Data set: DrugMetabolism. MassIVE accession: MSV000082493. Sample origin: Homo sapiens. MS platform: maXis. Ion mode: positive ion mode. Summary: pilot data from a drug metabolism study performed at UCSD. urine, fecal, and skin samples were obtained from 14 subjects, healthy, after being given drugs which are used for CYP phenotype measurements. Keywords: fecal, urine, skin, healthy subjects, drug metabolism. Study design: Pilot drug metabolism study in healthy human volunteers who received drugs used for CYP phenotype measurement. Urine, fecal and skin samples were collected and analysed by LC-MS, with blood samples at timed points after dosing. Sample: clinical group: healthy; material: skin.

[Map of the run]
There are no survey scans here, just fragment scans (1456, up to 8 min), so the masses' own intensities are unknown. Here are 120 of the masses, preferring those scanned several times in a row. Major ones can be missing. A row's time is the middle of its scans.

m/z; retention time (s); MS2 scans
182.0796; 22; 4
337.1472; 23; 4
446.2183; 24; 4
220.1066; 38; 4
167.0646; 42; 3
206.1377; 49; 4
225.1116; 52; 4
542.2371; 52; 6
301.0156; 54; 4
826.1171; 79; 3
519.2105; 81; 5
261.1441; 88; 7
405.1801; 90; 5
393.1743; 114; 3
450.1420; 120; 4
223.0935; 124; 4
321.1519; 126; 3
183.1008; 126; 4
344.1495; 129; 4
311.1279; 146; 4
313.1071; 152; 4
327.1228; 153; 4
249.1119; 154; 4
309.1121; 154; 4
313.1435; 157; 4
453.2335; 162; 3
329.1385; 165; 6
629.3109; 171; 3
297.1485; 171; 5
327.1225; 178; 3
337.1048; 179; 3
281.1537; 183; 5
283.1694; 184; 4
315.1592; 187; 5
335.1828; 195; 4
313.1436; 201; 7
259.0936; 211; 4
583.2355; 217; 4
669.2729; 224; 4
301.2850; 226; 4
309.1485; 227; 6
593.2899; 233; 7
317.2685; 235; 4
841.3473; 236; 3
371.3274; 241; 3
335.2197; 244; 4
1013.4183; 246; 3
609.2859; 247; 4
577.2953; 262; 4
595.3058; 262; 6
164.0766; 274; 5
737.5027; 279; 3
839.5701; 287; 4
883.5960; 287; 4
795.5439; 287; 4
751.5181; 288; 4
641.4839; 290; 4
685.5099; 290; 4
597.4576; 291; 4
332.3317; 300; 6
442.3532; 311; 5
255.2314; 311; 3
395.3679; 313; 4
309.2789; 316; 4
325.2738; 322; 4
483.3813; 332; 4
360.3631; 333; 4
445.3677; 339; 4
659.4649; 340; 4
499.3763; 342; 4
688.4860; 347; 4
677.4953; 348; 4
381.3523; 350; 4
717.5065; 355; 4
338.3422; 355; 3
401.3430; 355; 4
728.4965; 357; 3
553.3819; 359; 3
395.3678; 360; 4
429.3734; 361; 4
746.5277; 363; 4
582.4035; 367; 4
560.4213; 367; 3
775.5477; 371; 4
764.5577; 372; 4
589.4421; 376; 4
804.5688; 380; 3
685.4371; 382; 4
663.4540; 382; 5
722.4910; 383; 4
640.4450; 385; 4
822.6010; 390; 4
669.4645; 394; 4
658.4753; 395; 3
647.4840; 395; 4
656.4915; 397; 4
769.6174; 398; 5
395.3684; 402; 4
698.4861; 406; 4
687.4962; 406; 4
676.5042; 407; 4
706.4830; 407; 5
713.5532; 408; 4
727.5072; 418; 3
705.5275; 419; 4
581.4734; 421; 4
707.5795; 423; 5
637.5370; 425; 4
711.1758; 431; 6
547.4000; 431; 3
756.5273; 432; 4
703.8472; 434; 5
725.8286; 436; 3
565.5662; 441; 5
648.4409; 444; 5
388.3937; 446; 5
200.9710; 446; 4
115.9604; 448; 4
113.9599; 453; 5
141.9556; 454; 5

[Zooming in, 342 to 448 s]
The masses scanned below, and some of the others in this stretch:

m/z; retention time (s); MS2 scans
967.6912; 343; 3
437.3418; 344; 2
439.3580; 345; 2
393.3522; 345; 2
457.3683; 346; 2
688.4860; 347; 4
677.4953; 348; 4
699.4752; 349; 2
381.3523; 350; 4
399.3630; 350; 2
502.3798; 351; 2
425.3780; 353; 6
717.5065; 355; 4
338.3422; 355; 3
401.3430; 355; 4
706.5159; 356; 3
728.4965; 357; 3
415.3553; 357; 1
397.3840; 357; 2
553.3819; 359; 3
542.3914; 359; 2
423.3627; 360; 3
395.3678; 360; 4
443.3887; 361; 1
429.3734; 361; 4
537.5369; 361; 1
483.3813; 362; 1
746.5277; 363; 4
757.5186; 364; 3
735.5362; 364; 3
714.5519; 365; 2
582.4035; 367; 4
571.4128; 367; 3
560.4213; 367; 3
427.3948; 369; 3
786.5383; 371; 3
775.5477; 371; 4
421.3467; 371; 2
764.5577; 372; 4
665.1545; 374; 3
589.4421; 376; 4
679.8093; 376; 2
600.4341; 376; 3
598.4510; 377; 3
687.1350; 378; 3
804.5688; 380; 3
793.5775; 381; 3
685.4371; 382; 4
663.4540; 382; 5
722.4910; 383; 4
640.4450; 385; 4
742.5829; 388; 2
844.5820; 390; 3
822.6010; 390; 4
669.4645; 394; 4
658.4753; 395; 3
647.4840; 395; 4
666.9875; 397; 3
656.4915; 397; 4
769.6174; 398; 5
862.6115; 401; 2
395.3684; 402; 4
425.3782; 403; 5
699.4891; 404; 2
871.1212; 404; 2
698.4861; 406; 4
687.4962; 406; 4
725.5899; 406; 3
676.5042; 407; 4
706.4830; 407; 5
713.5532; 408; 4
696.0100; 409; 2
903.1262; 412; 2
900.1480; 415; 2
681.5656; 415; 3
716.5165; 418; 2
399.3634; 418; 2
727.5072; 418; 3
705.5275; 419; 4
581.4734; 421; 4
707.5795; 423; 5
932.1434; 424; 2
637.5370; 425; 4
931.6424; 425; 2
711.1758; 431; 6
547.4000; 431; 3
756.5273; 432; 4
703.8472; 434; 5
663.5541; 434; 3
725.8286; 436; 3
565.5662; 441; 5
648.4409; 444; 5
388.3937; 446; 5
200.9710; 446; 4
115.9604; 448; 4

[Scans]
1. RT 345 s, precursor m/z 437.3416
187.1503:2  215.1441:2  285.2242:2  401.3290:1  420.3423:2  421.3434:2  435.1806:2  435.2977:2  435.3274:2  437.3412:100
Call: Ion formula probably C30H45O2+. A better scan would help confirm this.

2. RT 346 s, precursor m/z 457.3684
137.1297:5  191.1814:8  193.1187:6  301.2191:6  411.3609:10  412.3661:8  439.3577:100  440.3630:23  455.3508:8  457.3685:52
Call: Ion C30H49O3+, likely [M+H]+ of C30H48O3; structure open. Confidence 0.95.
Candidates for C30H48O3 [M+H]+, with the chance of each:
Bryonolic acid, CC1(C(=O)O)CCC2(C)CCC3(C)C4=C(CCC3(C)C2C1)C1(C)CCC(O)C(C)(C)C1CC4, p=0.22
Beta-Peltoboykinolic Acid, CC1(C)CCC2(C)CCC3(C(=O)O)C(=CCC4C5(C)CCC(O)C(C)(C)C5CCC43C)C2C1, p=0.11
Polpunonic acid, CC1C(=O)CCC2C1(C)CCC1C2(C)CCC2(C)C3CC(C)(C(=O)O)CCC3(C)CCC12C, p=0.07
Katonic acid, CC1(C(=O)O)CCC2(C)CCC3(C)C(=CCC4C5(C)CCC(O)C(C)(C)C5CCC43C)C2C1, p=0.05
other, p=0.55
Peaks:
457.3685: C30H49O3+ precursor
439.3577: C30H47O2+ (H2O lost)
411.3609: C29H47O+ (CH2O2 lost)

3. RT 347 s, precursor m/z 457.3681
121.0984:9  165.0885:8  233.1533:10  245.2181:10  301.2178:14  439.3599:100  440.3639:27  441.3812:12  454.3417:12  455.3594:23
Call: The ion is C30H49O3+.

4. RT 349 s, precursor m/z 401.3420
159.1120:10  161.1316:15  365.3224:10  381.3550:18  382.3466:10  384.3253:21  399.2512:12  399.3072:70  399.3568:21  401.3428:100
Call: Ion formula probably C27H45O2+.

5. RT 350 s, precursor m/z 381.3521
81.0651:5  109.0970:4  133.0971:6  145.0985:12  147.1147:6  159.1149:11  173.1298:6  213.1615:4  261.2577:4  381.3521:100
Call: Ion formula probably C28H45+. A better scan would help confirm this.

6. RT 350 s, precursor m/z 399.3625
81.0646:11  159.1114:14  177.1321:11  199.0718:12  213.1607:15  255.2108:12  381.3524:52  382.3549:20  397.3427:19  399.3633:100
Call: Ion formula probably C28H47O+. Confidence 0.86. Class: Steroids and steroid derivatives.
Candidates for C28H46O [M+H]+, with the chance of each:
Dihydrotachysterol, CC1CCC(O)CC1=CC=C1CCCC2(C)C1CCC2C(C)C=CC(C)C(C)C, p=0.25
fecosterol, C=C(CCC(C)C1CCC2C3=C(CCC21C)C1(C)CCC(O)CC1CC3)C(C)C, p=0.09
campesta-7,22E-dien-3beta-ol, CC(C)C(C)C=CC(C)C1CCC2C3=CCC4CC(O)CCC4(C)C3CCC21C, p=0.08
CC1=CC2CC(O)CCC2(C)C2=C1C1CCC(C(C)CCCC(C)C)C1(C)CC2, p=0.05
ergosta-5,7-dien-3betabeta-ol, CC(C)C(C)CCC(C)C1CCC2C3=CC=C4CC(O)CCC4(C)C3CCC21C, p=0.04
other, p=0.49
Peaks:
399.3633: C28H47O+ precursor
381.3524: C28H45+ (H2O lost)
255.2108: C19H27+
213.1607: C16H21+

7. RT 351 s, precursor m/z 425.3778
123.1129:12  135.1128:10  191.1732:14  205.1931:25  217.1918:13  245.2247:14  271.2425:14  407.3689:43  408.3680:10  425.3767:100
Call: The ion is C30H49O+. Confidence 1.00. Class: Prenol lipids.
Peaks:
425.3767: C30H49O+ precursor
407.3689: C30H47+ (H2O lost)
271.2425: C20H31+
245.2247: C18H29+
217.1918: C16H25+
205.1931: C15H25+

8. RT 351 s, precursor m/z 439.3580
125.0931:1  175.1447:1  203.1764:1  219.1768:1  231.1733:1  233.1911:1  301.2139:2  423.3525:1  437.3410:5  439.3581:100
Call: Ion formula probably C30H47O2+.

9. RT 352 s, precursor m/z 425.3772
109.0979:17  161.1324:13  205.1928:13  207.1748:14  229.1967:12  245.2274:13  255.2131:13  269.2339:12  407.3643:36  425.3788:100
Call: The ion is C30H49O+.

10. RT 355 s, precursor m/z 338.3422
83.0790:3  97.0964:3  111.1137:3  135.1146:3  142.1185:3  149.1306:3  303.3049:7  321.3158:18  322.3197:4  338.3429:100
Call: Lipid FA 22:1 amide (C22H43NO, [M+H]+); chains and positions are not fixed. Confidence 0.95.
Peaks:
338.3429: C22H44NO+ precursor
321.3158: C22H41O+ (NH3 lost)
303.3049: C22H39+ (H2O + NH3 lost)
149.1306: C11H17+
135.1146: C10H15+

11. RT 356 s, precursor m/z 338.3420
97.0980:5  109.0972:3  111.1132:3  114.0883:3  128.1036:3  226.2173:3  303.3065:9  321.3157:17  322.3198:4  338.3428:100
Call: Probably FA 22:1 amide, C22H43NO, as [M+H]+.

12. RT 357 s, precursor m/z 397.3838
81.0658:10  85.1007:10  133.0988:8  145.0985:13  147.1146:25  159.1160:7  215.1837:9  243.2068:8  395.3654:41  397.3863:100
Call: Small ions: 85.1007 C6H13+.

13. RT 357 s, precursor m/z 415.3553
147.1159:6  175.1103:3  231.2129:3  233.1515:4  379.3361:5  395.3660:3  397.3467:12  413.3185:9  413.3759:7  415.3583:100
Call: Ion formula probably C28H47O2+.

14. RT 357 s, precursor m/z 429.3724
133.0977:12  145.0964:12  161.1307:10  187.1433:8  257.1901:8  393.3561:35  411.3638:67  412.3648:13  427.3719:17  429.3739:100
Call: Ion formula probably C29H49O2+.

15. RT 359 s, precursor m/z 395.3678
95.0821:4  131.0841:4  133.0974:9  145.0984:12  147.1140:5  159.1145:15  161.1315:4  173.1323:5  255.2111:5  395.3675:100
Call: Ion formula probably C29H47+. Confidence 0.88.
Candidates, with the chance of each:
Ikshusterol, CCC(CCC(C)C1CCC2C3C(O)C=C4CC(O)CCC4(C)C3CCC12C)C(C)C as [M+H-2H2O]+, p=0.19
Stigmast-4-ene-3,6-diol, CCC(CCC(C)C1CCC2C3CC(O)C4=CC(O)CCC4(C)C3CCC12C)C(C)C as [M+H-2H2O]+, p=0.04
CCC(CCC(C)C1CCC2C3C=CC4=CC=CCC4(C)C3CCC12C)C(C)C as [M+H]+, p=0.04
other, p=0.73
Peaks:
395.3675: C29H47+ precursor
255.2111: C19H27+
173.1323: C13H17+
161.1315: C12H17+
159.1145: C12H15+
131.0841: C10H11+

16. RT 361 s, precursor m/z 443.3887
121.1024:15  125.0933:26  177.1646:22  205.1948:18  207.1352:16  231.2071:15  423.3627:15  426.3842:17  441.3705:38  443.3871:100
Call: Ion formula probably C30H51O2+.

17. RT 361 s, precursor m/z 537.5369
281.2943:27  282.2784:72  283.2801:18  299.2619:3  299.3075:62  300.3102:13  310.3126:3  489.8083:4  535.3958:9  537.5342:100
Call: Tentatively N-[2-(hexadecanoylamino)ethyl]hexadecanamide, CCCCCCCCCCCCCCCC(=O)NCCNC(=O)CCCCCCCCCCCCCCC or a related isomer (C34H68N2O2, [M+H]+). Confidence 0.62. Class: Fatty Acyls.
Peaks:
537.5342: C34H69N2O2+ precursor
299.3075: C18H39N2O+
282.2784: C18H36NO+
281.2943: C18H37N2+

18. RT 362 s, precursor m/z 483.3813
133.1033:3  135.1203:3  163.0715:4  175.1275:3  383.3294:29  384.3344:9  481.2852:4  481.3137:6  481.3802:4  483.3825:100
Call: Ion formula probably C30H52NaO3+. This ion alone may not settle the call.

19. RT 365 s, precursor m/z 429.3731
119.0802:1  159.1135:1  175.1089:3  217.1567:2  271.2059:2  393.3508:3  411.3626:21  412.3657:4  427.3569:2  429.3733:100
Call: The ion is C29H49O2+. Confidence 1.00.
Peaks:
429.3733: C29H49O2+ precursor
411.3626: C29H47O+ (H2O lost)
393.3508: C29H45+ (2 H2O lost)
271.2059: C19H27O+
217.1567: C15H21O+

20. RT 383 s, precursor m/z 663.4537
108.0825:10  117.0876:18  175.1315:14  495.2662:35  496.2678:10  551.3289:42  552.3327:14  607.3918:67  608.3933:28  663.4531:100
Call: Formula C42H63O4P, ion [M+H]+. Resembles Tris(2,4-di-tert-butylphenyl)phosphate (CC(C)(C)c1ccc(OP(=O)(Oc2ccc(C(C)(C)C)cc2C(C)(C)C)Oc2ccc(C(C)(C)C)cc2C(C)(C)C)c(C(C)(C)C)c1) but not peak for peak; possibly an isomer.
Peaks:
663.4531: C42H64O4P+ precursor
607.3918: C38H56O4P+ (C4H8 lost)
551.3289: C34H48O4P+
495.2662: C30H40O4P+

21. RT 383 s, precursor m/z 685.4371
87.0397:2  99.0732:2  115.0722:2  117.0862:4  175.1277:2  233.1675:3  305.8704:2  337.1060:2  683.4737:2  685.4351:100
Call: Appears at about the same time as scan 20, and the two masses fit one molecule, C42H63O4P, as [M+H]+ there and [M+Na]+ here. So this ion is probably C42H63NaO4P+.

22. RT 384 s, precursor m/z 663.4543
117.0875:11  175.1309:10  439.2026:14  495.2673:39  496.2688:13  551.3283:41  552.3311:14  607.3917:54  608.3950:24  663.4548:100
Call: [M+H]+ of Tris(2,4-di-tert-butylphenyl)phosphate (C42H63O4P); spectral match. CC(C)(C)c1ccc(OP(=O)(Oc2ccc(C(C)(C)C)cc2C(C)(C)C)Oc2ccc(C(C)(C)C)cc2C(C)(C)C)c(C(C)(C)C)c1. Compound class: Organic acids and derivatives / Organic phosphoric acids and derivatives.
Peaks:
663.4548: C42H64O4P+ precursor
607.3917: C38H56O4P+ (C4H8 lost)
551.3283: C34H48O4P+
495.2673: C30H40O4P+
439.2026: C26H32O4P+

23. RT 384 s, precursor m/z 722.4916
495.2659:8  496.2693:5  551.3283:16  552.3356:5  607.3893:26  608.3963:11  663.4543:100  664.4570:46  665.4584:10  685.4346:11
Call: Ranked ion formulas (unconfirmed): C37H73NO10P+, score 0.09.

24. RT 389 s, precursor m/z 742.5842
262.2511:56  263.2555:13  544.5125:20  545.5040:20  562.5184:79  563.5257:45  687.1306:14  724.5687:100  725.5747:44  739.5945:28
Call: Ion C42H80NO9+, likely [M+H]+ of C42H79NO9; structure open. Confidence 0.92.
Peaks:
724.5687: C42H78NO8+ (H2O lost)
562.5184: C36H68NO3+
545.5040: C40H65+
262.2511: C18H32N+

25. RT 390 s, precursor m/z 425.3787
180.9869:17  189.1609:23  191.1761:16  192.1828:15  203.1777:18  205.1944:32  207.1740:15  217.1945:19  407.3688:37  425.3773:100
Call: The ion is C30H49O+.

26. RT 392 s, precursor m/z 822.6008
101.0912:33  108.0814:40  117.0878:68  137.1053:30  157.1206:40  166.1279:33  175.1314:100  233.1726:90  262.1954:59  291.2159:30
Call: Small ions: 108.0814 C7H10N+.

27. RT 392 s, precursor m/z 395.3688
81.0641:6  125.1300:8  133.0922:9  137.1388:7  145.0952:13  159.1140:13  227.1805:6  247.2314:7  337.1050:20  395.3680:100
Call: Ion formula probably C29H47+. A better scan would help confirm this.

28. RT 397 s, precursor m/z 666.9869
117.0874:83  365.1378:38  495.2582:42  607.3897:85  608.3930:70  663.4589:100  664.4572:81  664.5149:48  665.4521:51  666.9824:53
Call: Unknown.

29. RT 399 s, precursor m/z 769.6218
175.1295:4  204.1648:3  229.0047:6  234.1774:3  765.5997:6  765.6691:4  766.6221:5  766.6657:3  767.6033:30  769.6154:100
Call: Unknown.

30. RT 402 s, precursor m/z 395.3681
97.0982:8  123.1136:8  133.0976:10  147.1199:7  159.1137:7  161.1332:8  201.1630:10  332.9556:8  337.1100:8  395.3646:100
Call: Ion formula probably C29H47+. A better scan would help confirm this.

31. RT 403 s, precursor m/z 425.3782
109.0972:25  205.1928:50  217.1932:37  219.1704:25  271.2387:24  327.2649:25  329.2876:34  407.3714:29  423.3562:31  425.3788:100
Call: The ion is C30H49O+.

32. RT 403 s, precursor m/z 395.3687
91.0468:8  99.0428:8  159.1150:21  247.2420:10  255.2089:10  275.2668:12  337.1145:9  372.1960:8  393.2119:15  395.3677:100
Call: Ion formula probably C29H47+. A better scan would help confirm this.

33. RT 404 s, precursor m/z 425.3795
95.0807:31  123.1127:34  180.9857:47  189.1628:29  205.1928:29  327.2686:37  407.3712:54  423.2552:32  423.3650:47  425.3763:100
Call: The ion is C30H49O+. A better scan would help confirm this.

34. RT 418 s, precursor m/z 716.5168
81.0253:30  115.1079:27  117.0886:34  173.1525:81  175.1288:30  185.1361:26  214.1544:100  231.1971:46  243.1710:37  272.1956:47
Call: Ion formula probably C35H74NO13+. The call may need more than this one scan. Confidence 0.62.
Peaks:
243.1710: C17H23O+
173.1525: C10H21O2+

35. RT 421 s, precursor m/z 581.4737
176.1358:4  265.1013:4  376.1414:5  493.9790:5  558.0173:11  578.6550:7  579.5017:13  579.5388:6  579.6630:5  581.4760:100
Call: Unknown.

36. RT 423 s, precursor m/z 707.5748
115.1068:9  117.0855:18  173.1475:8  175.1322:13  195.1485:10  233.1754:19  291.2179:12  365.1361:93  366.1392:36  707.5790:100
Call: No annotation.

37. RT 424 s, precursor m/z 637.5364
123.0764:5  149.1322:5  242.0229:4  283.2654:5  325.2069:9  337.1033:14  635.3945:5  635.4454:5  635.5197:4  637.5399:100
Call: Small ions: 149.1322 C11H17+.

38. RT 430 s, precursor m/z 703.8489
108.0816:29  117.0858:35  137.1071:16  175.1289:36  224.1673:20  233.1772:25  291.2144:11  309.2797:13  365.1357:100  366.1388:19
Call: Small ions: 137.1071 C8H13N2+, 108.0816 C7H10N+.

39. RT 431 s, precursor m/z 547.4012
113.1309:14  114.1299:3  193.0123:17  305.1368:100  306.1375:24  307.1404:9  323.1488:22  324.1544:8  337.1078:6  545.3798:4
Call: Ion C33H55O6+, likely [M+H]+ of C33H54O6; structure open. Confidence 0.93. Class: Benzene and substituted derivatives.
Peaks:
323.1488: C17H23O6+
305.1368: C17H21O5+
193.0123: C9H5O5+
113.1309: C8H17+

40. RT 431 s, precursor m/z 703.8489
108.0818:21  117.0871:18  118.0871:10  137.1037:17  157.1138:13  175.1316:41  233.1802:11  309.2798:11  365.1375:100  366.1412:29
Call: Small ions: 118.0871 C5H12NO2+, 108.0818 C7H10N+.

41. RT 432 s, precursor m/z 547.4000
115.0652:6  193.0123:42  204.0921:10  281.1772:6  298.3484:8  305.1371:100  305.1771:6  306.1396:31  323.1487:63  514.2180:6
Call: Ion C33H55O6+, likely [M+H]+ of C33H54O6; structure open. Confidence 0.89. Class: Benzene and substituted derivatives.
Peaks:
323.1487: C17H23O6+
305.1371: C17H21O5+
193.0123: C9H5O5+

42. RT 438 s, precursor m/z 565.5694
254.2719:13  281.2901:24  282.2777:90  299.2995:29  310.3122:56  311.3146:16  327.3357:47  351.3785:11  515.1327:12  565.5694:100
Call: [M+H]+ of C36H72N2O2; probably N-[2-(hexadecanoylamino)ethyl]octadecanamide, CCCCCCCCCCCCCCCCCC(=O)NCCNC(=O)CCCCCCCCCCCCCCC or a near isomer. Confidence 0.74. Class: Fatty Acyls. A better scan would help confirm this.
Peaks:
565.5694: C36H73N2O2+ precursor
327.3357: C20H43N2O+
310.3122: C20H40NO+
282.2777: C18H36NO+

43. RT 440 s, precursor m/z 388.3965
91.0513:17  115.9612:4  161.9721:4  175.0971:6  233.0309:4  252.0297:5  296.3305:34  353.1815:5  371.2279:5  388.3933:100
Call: Tentatively N-Benzyldimethylstearyl ammonium, CCCCCCCCCCCCCCCCCC[N+](C)(C)Cc1ccccc1 or a related isomer (C27H50N, [M]+).

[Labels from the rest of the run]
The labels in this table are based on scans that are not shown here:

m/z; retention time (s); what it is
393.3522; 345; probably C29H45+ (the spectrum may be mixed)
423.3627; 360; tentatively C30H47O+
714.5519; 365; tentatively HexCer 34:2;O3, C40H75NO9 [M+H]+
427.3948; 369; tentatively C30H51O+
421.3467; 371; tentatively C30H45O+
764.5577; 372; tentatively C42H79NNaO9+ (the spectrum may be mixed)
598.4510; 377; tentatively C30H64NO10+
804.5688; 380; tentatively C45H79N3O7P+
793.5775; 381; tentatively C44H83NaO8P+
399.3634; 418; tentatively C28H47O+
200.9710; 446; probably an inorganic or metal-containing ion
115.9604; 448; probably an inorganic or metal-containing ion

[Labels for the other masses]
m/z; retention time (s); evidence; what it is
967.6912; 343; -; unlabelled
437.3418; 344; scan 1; tentatively C30H45O2+
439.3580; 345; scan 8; tentatively C30H47O2+
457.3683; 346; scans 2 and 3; probably C30H48O3 [M+H]+
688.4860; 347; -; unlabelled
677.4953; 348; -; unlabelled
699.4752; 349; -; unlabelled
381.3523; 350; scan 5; tentatively C28H45+
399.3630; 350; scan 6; tentatively C28H47O+
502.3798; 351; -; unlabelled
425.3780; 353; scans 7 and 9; C30H49O+
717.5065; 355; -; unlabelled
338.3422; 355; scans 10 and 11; FA 22:1 amide, C22H43NO [M+H]+, usually a lab contaminant
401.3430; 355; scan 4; tentatively C27H45O2+
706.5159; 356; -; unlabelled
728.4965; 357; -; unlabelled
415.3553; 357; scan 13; tentatively C28H47O2+
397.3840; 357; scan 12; unlabelled
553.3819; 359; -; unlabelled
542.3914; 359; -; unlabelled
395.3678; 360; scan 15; tentatively C29H47+
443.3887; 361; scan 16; tentatively C30H51O2+
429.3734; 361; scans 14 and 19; tentatively C29H49O2+
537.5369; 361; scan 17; tentatively N-[2-(hexadecanoylamino)ethyl]hexadecanamide or an isomer, C34H68N2O2 [M+H]+, usually a lab contaminant
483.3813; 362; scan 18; tentatively C30H52NaO3+
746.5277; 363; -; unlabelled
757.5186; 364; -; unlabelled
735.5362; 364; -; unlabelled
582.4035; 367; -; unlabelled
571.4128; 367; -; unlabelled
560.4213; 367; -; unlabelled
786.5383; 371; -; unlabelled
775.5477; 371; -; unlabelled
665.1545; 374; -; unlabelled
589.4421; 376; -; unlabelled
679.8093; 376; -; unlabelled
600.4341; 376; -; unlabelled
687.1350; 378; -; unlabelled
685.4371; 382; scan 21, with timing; probably [M+Na]+ of the molecule that gives 663.4540 (putatively Tris(2,4-di-tert-butylphenyl)phosphate), usually a lab contaminant
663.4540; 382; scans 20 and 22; putatively Tris(2,4-di-tert-butylphenyl)phosphate, C42H63O4P [M+H]+, usually a lab contaminant
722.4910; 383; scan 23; unlabelled
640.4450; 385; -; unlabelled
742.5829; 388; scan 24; probably C42H79NO9 [M+H]+
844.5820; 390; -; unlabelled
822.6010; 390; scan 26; unlabelled
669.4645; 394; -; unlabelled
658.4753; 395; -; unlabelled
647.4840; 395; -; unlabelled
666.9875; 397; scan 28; unlabelled
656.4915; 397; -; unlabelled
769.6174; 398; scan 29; unlabelled
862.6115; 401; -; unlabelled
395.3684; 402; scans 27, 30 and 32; tentatively C29H47+
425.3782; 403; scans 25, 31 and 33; probably C30H49O+
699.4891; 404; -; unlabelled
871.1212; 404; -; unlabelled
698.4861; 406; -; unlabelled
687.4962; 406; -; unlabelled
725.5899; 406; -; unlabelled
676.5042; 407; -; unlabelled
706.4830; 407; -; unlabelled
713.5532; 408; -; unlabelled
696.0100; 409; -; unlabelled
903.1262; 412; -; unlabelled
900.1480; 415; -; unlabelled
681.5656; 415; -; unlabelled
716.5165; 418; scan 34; tentatively C35H74NO13+
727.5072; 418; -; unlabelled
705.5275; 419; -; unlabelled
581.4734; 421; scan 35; unlabelled
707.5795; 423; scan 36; unlabelled
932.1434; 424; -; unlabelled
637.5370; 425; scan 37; unlabelled
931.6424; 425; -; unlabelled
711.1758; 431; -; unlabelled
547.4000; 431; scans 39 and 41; probably C33H54O6 [M+H]+
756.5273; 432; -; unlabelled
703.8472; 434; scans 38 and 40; unlabelled
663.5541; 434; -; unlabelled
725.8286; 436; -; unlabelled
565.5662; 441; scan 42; likely N-[2-(hexadecanoylamino)ethyl]octadecanamide or an isomer, C36H72N2O2 [M+H]+, usually a lab contaminant
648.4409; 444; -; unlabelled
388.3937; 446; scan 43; tentatively N-Benzyldimethylstearyl ammonium or an isomer, C27H50N [M]+, usually a lab contaminant

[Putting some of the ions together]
- At 382 s, 2 masses probably come from one molecule, putatively Tris(2,4-di-tert-butylphenyl)phosphate (C42H63O4P), usually a lab contaminant: 663.4540 [M+H]+ and 685.4371 [M+Na]+.